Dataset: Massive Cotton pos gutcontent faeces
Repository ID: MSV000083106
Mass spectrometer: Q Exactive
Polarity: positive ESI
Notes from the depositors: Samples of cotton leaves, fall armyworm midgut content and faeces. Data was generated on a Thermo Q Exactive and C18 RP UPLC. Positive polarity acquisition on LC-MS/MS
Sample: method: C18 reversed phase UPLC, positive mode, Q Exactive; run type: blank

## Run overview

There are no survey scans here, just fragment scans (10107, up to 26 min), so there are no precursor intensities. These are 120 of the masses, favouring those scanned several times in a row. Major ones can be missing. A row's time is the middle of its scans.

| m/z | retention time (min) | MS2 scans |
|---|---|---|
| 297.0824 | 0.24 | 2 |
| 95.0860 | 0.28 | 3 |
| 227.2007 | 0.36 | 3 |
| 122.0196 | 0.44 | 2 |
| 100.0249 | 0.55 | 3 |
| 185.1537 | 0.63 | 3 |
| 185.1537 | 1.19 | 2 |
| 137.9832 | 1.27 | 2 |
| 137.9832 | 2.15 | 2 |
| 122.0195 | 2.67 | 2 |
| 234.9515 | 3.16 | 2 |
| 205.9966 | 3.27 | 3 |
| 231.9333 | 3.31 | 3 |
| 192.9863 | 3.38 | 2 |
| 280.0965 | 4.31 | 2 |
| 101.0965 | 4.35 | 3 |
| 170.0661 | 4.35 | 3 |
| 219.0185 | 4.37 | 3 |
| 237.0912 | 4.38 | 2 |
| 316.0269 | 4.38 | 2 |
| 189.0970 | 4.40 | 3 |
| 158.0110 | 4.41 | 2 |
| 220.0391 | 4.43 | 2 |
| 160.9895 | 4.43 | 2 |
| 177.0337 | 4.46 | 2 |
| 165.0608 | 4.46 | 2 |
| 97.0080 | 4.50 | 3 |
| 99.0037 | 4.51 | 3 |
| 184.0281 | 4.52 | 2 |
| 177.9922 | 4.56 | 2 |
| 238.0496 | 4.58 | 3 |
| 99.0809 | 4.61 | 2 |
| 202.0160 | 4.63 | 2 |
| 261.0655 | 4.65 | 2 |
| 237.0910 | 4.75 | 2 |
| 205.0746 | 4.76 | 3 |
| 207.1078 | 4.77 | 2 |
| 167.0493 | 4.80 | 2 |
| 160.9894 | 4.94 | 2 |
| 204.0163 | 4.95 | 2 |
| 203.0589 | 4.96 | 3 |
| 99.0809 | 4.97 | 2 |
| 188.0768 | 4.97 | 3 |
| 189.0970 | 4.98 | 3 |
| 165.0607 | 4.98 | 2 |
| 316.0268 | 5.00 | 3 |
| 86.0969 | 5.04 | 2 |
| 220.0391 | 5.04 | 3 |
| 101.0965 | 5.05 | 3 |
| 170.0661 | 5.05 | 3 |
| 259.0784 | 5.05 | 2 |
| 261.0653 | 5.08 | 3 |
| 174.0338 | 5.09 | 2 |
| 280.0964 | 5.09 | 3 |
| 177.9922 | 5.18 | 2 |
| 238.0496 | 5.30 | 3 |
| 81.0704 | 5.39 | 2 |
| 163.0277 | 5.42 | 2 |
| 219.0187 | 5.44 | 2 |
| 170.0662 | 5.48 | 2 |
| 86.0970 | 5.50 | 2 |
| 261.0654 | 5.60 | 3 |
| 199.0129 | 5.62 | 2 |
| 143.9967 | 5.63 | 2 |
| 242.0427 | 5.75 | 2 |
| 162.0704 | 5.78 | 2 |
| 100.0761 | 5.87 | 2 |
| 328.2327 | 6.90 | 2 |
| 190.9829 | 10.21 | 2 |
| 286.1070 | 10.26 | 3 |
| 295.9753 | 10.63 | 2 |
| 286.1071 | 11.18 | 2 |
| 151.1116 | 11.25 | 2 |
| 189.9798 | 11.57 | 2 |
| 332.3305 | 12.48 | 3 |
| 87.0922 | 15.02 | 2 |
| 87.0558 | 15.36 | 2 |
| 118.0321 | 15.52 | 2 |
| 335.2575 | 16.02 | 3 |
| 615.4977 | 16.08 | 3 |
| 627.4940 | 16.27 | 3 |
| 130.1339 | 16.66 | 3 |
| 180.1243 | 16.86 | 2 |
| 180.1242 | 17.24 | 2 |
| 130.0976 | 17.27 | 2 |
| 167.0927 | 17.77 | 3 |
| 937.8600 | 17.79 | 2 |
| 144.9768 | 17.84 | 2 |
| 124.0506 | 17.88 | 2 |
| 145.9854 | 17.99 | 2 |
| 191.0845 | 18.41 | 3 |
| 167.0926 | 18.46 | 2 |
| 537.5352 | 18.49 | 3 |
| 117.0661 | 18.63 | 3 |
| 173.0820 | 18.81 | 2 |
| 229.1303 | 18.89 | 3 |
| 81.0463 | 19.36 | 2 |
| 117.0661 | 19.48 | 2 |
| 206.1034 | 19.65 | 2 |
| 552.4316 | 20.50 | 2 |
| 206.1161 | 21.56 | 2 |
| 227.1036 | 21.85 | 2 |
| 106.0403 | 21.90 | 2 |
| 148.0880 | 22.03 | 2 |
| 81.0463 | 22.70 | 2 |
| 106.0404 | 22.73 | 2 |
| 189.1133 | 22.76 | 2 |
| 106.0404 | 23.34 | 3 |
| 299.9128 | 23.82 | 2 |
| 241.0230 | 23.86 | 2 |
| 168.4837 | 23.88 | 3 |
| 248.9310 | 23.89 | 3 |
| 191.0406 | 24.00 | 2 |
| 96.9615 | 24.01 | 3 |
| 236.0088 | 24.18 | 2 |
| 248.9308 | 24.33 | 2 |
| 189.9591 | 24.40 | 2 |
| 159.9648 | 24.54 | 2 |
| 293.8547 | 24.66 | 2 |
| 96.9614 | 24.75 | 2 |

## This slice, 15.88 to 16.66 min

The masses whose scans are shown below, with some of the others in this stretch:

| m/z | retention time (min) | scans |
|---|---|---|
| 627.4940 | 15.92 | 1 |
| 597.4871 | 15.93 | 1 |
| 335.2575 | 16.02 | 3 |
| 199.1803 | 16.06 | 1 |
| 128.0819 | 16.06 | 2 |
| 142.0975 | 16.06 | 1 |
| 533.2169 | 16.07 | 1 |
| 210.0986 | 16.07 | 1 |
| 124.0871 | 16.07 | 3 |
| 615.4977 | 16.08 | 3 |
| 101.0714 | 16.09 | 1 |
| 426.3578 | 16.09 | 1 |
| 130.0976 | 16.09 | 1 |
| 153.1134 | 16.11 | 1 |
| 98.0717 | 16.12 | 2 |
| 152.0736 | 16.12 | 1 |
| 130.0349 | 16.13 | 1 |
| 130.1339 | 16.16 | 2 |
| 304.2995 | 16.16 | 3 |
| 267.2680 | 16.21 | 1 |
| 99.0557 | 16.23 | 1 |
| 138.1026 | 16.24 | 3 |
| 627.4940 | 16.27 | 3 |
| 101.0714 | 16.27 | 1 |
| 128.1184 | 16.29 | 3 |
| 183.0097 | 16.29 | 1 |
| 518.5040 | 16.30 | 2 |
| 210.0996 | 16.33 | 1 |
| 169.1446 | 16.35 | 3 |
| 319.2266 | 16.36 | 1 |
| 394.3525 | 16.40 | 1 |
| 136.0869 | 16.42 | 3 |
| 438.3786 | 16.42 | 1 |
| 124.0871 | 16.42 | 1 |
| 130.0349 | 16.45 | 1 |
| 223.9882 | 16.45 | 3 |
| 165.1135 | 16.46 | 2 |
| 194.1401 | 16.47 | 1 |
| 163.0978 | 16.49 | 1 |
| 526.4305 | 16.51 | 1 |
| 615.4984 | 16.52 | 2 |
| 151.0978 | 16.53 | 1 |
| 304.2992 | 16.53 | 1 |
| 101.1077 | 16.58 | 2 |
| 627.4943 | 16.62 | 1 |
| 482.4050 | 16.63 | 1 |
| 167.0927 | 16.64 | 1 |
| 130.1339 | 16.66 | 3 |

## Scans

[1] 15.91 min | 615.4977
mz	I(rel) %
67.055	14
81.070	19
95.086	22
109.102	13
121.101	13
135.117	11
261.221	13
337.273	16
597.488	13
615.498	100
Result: Tentative composition C39H67O5+.
Assigned peaks: m/z 615.498 precursor; m/z 597.488 C39H65O4+; m/z 261.221 C18H29O+; m/z 135.117 C10H15+; m/z 121.101 C9H13+; m/z 109.102 C8H13+; m/z 95.086 C7H11+; m/z 81.070 C6H9+; m/z 67.055 C5H7+

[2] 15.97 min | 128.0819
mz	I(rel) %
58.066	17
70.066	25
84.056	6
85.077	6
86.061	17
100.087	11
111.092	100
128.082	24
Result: Tentative composition C5H10N3O+.

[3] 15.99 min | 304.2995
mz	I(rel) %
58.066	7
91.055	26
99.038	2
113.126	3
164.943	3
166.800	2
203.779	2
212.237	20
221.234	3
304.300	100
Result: Tentatively Benzododecinium, CCCCCCCCCCCC[N+](C)(C)Cc1ccccc1 or a related isomer (C21H38N, [M]+). This spectrum alone may not be enough to confirm it. (p = 0.59).
Assigned peaks: m/z 304.300 precursor; m/z 212.237 C14H30N+; m/z 91.055 C7H7+; m/z 58.066 C3H8N+

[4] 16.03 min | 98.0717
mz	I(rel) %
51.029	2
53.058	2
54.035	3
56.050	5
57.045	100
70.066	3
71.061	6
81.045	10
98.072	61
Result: Ion formula C4H8N3+; adduct and structure open. (p = 0.99).
Assigned peaks: m/z 98.072 precursor; m/z 81.045 C4H5N2+; m/z 71.061 C3H7N2+; m/z 57.045 C2H5N2+; m/z 56.050 C3H6N+

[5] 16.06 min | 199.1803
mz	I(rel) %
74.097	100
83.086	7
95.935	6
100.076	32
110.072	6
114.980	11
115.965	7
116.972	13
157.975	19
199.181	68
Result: Likely formula C11H22N2O ([M+H]+, ion C11H23N2O+). A better scan would help confirm this. (p = 0.91).
Chance of each structure for C11H22N2O [M+H]+: 3-cyclohexyl-1,1-diethylurea, CCN(CC)C(=O)NC1CCCCC1: 46%; not listed: 54%
Assigned peaks: m/z 199.181 precursor; m/z 100.076 C5H10NO+; m/z 83.086 C6H11+; m/z 74.097 C4H12N+

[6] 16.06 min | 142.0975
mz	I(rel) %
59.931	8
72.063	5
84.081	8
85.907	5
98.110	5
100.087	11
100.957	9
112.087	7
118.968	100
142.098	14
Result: Ion formula C6H12N3O+; adduct and structure open. This ion alone may not settle the call. Some main peaks are unassigned, so the spectrum may be mixed.

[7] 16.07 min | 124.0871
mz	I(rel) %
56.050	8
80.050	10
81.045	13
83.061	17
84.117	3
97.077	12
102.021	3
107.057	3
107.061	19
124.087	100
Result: Ion formula C6H10N3+; adduct and structure open. (p = 1.00).
Assigned peaks: m/z 124.087 precursor; m/z 107.061 C6H7N2+; m/z 97.077 C5H9N2+; m/z 83.061 C4H7N2+; m/z 81.045 C4H5N2+; m/z 80.050 C5H6N+; m/z 56.050 C3H6N+

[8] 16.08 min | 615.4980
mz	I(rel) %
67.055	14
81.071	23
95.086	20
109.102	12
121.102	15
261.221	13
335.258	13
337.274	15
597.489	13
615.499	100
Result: Likely formula C39H66O5 ([M+H]+, ion C39H67O5+). (p = 0.96).
Assigned peaks: m/z 615.499 precursor; m/z 597.489 C39H65O4+; m/z 337.274 C21H37O3+; m/z 335.258 C21H35O3+; m/z 261.221 C18H29O+; m/z 121.102 C9H13+; m/z 109.102 C8H13+; m/z 95.086 C7H11+; m/z 81.071 C6H9+; m/z 67.055 C5H7+

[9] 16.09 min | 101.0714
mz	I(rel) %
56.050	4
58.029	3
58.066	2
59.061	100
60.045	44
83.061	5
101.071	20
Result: Ion formula C4H9N2O+; adduct and structure open. (p = 1.00).
Assigned peaks: m/z 101.071 precursor; m/z 83.061 C4H7N2+; m/z 60.045 C2H6NO+; m/z 59.061 C2H7N2+; m/z 56.050 C3H6N+

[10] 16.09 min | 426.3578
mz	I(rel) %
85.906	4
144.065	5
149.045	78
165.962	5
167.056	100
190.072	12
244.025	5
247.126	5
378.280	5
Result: Reads as siloxane background ion. (p = 0.95)

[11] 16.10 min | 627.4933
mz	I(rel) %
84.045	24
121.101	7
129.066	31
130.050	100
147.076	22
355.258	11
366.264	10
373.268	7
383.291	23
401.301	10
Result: Low-mass fragments fit 147.076 C5H11N2O3+, 130.050 C5H8NO3+, 129.066 C5H9N2O2+, 121.101 C9H13+, 84.045 C4H6NO+.

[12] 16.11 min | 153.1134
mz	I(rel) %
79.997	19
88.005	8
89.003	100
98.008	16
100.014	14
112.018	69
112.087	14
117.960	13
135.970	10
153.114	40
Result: Tentative composition C7H13N4+. Some main peaks are unassigned, so the spectrum may be mixed.

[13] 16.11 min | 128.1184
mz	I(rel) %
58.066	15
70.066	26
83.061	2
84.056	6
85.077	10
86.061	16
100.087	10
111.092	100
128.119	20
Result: Ion formula C6H14N3+; adduct and structure open. (p = 1.00).
Chance of each structure for C6H13N3 [M+H]+: (2-methyl-1,4,5,6-tetrahydropyrimidin-6-yl)methanamine, CC1=NCCC(CN)N1: 12%; 3-(3-aminopropylamino)propanenitrile, N#CCCNCCCN: 6%; not listed: 82%
Assigned peaks: m/z 128.119 precursor; m/z 111.092 C6H11N2+; m/z 100.087 C4H10N3+; m/z 85.077 C4H9N2+; m/z 84.056 C3H6N3+; m/z 70.066 C4H8N+; m/z 58.066 C3H8N+

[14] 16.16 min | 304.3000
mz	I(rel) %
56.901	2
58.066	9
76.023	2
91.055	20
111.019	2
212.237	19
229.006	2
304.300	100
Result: Benzododecinium, CCCCCCCCCCCC[N+](C)(C)Cc1ccccc1 or a close isomer (C21H38N, [M]+). (p = 0.95).
Assigned peaks: m/z 304.300 precursor; m/z 212.237 C14H30N+; m/z 91.055 C7H7+; m/z 58.066 C3H8N+

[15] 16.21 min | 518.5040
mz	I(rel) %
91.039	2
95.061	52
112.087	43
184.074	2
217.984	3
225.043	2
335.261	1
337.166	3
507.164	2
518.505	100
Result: C33H63N3O, [M+H]+, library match (level 2). SMILES C(CCC)CCCCCCCCCCCCCCCCCCCCCCCC(=O)NCCc1c[nH]cn1 Chain isomers are possible.
Assigned peaks: m/z 518.505 precursor; m/z 112.087 C5H10N3+; m/z 95.061 C5H7N2+

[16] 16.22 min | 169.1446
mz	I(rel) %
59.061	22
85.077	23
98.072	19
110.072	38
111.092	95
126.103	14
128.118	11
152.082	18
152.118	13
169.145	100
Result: Ion formula C8H17N4+; adduct and structure open. (p = 0.99).
Assigned peaks: m/z 169.145 precursor; m/z 152.118 C8H14N3+; m/z 128.118 C6H14N3+; m/z 126.103 C6H12N3+; m/z 111.092 C6H11N2+; m/z 110.072 C5H8N3+; m/z 98.072 C4H8N3+; m/z 85.077 C4H9N2+; m/z 59.061 C2H7N2+

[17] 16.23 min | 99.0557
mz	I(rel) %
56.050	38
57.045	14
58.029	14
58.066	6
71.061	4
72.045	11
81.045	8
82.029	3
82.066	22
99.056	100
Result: Ion formula C4H7N2O+; adduct and structure open. (p = 1.00).
Assigned peaks: m/z 99.056 precursor; m/z 82.029 C4H4NO+; m/z 81.045 C4H5N2+; m/z 72.045 C3H6NO+; m/z 71.061 C3H7N2+; m/z 58.029 C2H4NO+; m/z 57.045 C2H5N2+; m/z 56.050 C3H6N+

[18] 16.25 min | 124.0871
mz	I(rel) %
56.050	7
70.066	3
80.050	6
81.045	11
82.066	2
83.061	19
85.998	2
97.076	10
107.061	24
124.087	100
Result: Ion formula C6H10N3+; adduct and structure open. (p = 1.00).
Assigned peaks: m/z 124.087 precursor; m/z 107.061 C6H7N2+; m/z 97.076 C5H9N2+; m/z 83.061 C4H7N2+; m/z 82.066 C5H8N+; m/z 81.045 C4H5N2+; m/z 80.050 C5H6N+; m/z 70.066 C4H8N+; m/z 56.050 C3H6N+

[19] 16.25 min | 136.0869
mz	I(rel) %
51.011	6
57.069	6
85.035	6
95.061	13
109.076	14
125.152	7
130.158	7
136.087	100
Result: Ion formula C7H10N3+; adduct and structure open. (p = 0.94).
Assigned peaks: m/z 136.087 precursor; m/z 109.076 C6H9N2+; m/z 95.061 C5H7N2+; m/z 51.011 C3HN+•

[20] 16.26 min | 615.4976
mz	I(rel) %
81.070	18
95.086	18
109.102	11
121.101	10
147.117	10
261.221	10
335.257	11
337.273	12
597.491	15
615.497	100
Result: Likely formula C39H66O5 ([M+H]+, ion C39H67O5+). (p = 0.95).
Assigned peaks: m/z 615.497 precursor; m/z 597.491 C39H65O4+; m/z 147.117 C11H15+; m/z 121.101 C9H13+; m/z 109.102 C8H13+; m/z 95.086 C7H11+; m/z 81.070 C6H9+

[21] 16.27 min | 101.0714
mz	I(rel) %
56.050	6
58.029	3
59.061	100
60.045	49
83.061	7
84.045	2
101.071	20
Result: Ion formula C4H9N2O+; adduct and structure open. (p = 0.95).
Assigned peaks: m/z 101.071 precursor; m/z 83.061 C4H7N2+; m/z 60.045 C2H6NO+; m/z 59.061 C2H7N2+; m/z 56.050 C3H6N+

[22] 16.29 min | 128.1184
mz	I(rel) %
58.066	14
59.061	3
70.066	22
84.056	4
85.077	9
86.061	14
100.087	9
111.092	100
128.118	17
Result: Ion formula C6H14N3+; adduct and structure open. (p = 1.00).
Chance of each structure for C6H13N3 [M+H]+: (2-methyl-1,4,5,6-tetrahydropyrimidin-6-yl)methanamine, CC1=NCCC(CN)N1: 12%; 3-(3-aminopropylamino)propanenitrile, N#CCCNCCCN: 6%; not listed: 82%
Assigned peaks: m/z 128.118 precursor; m/z 111.092 C6H11N2+; m/z 100.087 C4H10N3+; m/z 85.077 C4H9N2+; m/z 84.056 C3H6N3+; m/z 70.066 C4H8N+; m/z 58.066 C3H8N+

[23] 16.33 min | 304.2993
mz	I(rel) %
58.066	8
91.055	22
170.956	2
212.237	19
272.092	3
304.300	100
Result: Benzododecinium, CCCCCCCCCCCC[N+](C)(C)Cc1ccccc1 or a close isomer (C21H38N, [M]+). (p = 0.96). Likely class: Benzene and substituted derivatives.
Assigned peaks: m/z 304.300 precursor; m/z 212.237 C14H30N+; m/z 91.055 C7H7+; m/z 58.066 C3H8N+

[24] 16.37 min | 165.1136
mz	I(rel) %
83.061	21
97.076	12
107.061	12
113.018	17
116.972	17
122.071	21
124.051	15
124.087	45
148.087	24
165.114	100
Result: Ion formula C8H13N4+; adduct and structure open. (p = 1.00).
Assigned peaks: m/z 165.114 precursor; m/z 148.087 C8H10N3+; m/z 124.087 C6H10N3+; m/z 122.071 C6H8N3+; m/z 107.061 C6H7N2+; m/z 97.076 C5H9N2+; m/z 83.061 C4H7N2+

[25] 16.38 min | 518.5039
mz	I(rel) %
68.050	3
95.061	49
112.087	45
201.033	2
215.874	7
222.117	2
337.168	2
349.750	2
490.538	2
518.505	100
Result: Ion formula C33H64N3O+; adduct and structure open. (p = 1.00).
Assigned peaks: m/z 518.505 precursor; m/z 112.087 C5H10N3+; m/z 95.061 C5H7N2+; m/z 68.050 C4H6N+

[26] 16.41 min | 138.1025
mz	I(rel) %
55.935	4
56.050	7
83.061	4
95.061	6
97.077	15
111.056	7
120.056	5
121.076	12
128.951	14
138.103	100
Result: Ion formula C7H12N3+; adduct and structure open. (p = 1.00).
Assigned peaks: m/z 138.103 precursor; m/z 121.076 C7H9N2+; m/z 97.077 C5H9N2+; m/z 95.061 C5H7N2+; m/z 83.061 C4H7N2+; m/z 56.050 C3H6N+

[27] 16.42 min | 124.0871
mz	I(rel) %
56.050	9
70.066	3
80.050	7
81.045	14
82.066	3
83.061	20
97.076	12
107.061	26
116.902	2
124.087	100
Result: Ion formula C6H10N3+; adduct and structure open. (p = 1.00).
Assigned peaks: m/z 124.087 precursor; m/z 107.061 C6H7N2+; m/z 97.076 C5H9N2+; m/z 83.061 C4H7N2+; m/z 82.066 C5H8N+; m/z 81.045 C4H5N2+; m/z 80.050 C5H6N+; m/z 70.066 C4H8N+; m/z 56.050 C3H6N+

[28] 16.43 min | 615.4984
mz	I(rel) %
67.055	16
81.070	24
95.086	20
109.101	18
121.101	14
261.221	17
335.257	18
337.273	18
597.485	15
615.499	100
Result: Likely formula C39H66O5 ([M+H]+, ion C39H67O5+). (p = 0.92). Likely class: Glycerolipids.
Assigned peaks: m/z 615.499 precursor; m/z 121.101 C9H13+; m/z 109.101 C8H13+; m/z 95.086 C7H11+; m/z 81.070 C6H9+; m/z 67.055 C5H7+

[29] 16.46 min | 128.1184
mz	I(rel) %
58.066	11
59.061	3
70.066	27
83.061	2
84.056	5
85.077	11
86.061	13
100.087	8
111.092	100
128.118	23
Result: Ion formula C6H14N3+; adduct and structure open. (p = 1.00).
Chance of each structure for C6H13N3 [M+H]+: (2-methyl-1,4,5,6-tetrahydropyrimidin-6-yl)methanamine, CC1=NCCC(CN)N1: 12%; 3-(3-aminopropylamino)propanenitrile, N#CCCNCCCN: 6%; not listed: 82%
Assigned peaks: m/z 128.118 precursor; m/z 111.092 C6H11N2+; m/z 100.087 C4H10N3+; m/z 85.077 C4H9N2+; m/z 84.056 C3H6N3+; m/z 70.066 C4H8N+; m/z 58.066 C3H8N+

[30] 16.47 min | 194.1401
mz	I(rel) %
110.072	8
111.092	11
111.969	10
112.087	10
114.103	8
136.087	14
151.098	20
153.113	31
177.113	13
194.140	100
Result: Ion formula C9H16N5+; adduct and structure open. (p = 1.00).
Assigned peaks: m/z 194.140 precursor; m/z 153.113 C7H13N4+; m/z 151.098 C7H11N4+; m/z 136.087 C7H10N3+; m/z 114.103 C5H12N3+; m/z 112.087 C5H10N3+; m/z 111.092 C6H11N2+; m/z 110.072 C5H8N3+

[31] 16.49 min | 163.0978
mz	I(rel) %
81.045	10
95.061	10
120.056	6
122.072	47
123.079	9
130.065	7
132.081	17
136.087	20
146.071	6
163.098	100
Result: Ion formula C8H11N4+; adduct and structure open. (p = 1.00).
Assigned peaks: m/z 163.098 precursor; m/z 146.071 C8H8N3+; m/z 136.087 C7H10N3+; m/z 123.079 C6H9N3+•; m/z 122.072 C6H8N3+; m/z 120.056 C6H6N3+; m/z 95.061 C5H7N2+; m/z 81.045 C4H5N2+

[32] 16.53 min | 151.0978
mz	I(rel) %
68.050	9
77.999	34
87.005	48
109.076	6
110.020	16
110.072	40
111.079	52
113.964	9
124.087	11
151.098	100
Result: Ion formula C7H11N4+; adduct and structure open. (p = 0.94).
Assigned peaks: m/z 151.098 precursor; m/z 124.087 C6H10N3+; m/z 110.072 C5H8N3+; m/z 109.076 C6H9N2+; m/z 68.050 C4H6N+

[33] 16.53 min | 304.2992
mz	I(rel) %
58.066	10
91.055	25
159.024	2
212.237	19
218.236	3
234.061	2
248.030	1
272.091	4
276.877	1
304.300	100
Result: Benzododecinium, CCCCCCCCCCCC[N+](C)(C)Cc1ccccc1 or a close isomer (C21H38N, [M]+). (p = 0.94).
Assigned peaks: m/z 304.300 precursor; m/z 212.237 C14H30N+; m/z 91.055 C7H7+; m/z 58.066 C3H8N+

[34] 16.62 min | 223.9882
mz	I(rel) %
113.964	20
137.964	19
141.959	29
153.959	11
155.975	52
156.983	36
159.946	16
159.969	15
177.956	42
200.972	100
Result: Reads as inorganic or metal-containing ion. (p = 0.80)

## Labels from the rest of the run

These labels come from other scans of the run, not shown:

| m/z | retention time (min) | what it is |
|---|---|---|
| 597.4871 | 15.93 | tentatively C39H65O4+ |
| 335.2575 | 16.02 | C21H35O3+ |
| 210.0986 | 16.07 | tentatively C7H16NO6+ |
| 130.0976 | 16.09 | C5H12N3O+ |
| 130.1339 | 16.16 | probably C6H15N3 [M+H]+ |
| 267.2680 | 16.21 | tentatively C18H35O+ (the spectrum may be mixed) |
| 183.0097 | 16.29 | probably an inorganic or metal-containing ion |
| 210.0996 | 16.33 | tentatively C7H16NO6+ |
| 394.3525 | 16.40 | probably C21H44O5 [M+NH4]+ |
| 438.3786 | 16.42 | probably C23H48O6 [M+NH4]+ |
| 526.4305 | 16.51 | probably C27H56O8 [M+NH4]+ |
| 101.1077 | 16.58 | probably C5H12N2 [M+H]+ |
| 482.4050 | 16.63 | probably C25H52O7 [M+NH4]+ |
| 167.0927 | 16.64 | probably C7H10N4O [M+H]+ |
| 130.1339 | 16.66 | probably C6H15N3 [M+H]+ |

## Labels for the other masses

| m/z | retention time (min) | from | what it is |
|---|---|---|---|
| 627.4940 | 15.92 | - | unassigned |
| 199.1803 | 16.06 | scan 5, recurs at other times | probably C11H22N2O [M+H]+ (perhaps background, or a peak's tail) |
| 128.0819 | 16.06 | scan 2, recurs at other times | tentatively C5H10N3O+ (perhaps background, or a peak's tail) |
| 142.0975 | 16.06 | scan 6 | probably C6H12N3O+ (the spectrum may be mixed) |
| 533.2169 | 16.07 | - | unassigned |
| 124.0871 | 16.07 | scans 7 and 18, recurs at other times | C6H10N3+ (perhaps background, or a peak's tail) |
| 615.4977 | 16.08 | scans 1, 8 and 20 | probably C39H66O5 [M+H]+ |
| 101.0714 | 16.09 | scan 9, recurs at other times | C4H9N2O+ (perhaps background, or a peak's tail) |
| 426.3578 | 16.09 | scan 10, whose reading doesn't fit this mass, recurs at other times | unassigned (perhaps background, or a peak's tail) |
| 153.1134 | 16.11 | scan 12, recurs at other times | tentatively C7H13N4+ (the spectrum may be mixed) (perhaps background, or a peak's tail) |
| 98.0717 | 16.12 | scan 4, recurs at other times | C4H8N3+ (perhaps background, or a peak's tail) |
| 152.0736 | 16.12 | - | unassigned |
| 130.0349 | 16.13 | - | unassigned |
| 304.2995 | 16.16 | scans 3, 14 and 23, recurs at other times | Benzododecinium or an isomer, C21H38N [M]+, usually a lab contaminant (perhaps background, or a peak's tail) |
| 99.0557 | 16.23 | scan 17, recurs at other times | C4H7N2O+ (perhaps background, or a peak's tail) |
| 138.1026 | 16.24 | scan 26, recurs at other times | C7H12N3+ (perhaps background, or a peak's tail) |
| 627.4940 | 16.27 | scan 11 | unassigned |
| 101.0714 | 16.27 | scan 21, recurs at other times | C4H9N2O+ (perhaps background, or a peak's tail) |
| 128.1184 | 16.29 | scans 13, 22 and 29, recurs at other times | C6H14N3+ (perhaps background, or a peak's tail) |
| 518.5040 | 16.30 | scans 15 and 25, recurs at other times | putatively CCCCCCCCCCCCCCCCCCCCCCCCCCCC(=O)NCCc1c[nH]cn1 or an isomer, C33H63N3O [M+H]+ (perhaps background, or a peak's tail) |
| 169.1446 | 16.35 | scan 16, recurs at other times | C8H17N4+ (perhaps background, or a peak's tail) |
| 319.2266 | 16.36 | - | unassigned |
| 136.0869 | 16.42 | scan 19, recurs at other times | C7H10N3+ (perhaps background, or a peak's tail) |
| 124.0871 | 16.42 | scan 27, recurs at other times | C6H10N3+ (perhaps background, or a peak's tail) |
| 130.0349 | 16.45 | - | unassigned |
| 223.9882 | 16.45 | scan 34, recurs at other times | probably an inorganic or metal-containing ion (perhaps background, or a peak's tail) |
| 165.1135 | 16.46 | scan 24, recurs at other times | C8H13N4+ (perhaps background, or a peak's tail) |
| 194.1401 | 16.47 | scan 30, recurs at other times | C9H16N5+ (perhaps background, or a peak's tail) |
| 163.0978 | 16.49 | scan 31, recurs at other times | C8H11N4+ (perhaps background, or a peak's tail) |
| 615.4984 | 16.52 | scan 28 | probably C39H66O5 [M+H]+ |
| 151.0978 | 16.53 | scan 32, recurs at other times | C7H11N4+ (perhaps background, or a peak's tail) |
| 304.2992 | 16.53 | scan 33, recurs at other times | Benzododecinium or an isomer, C21H38N [M]+, usually a lab contaminant (perhaps background, or a peak's tail) |
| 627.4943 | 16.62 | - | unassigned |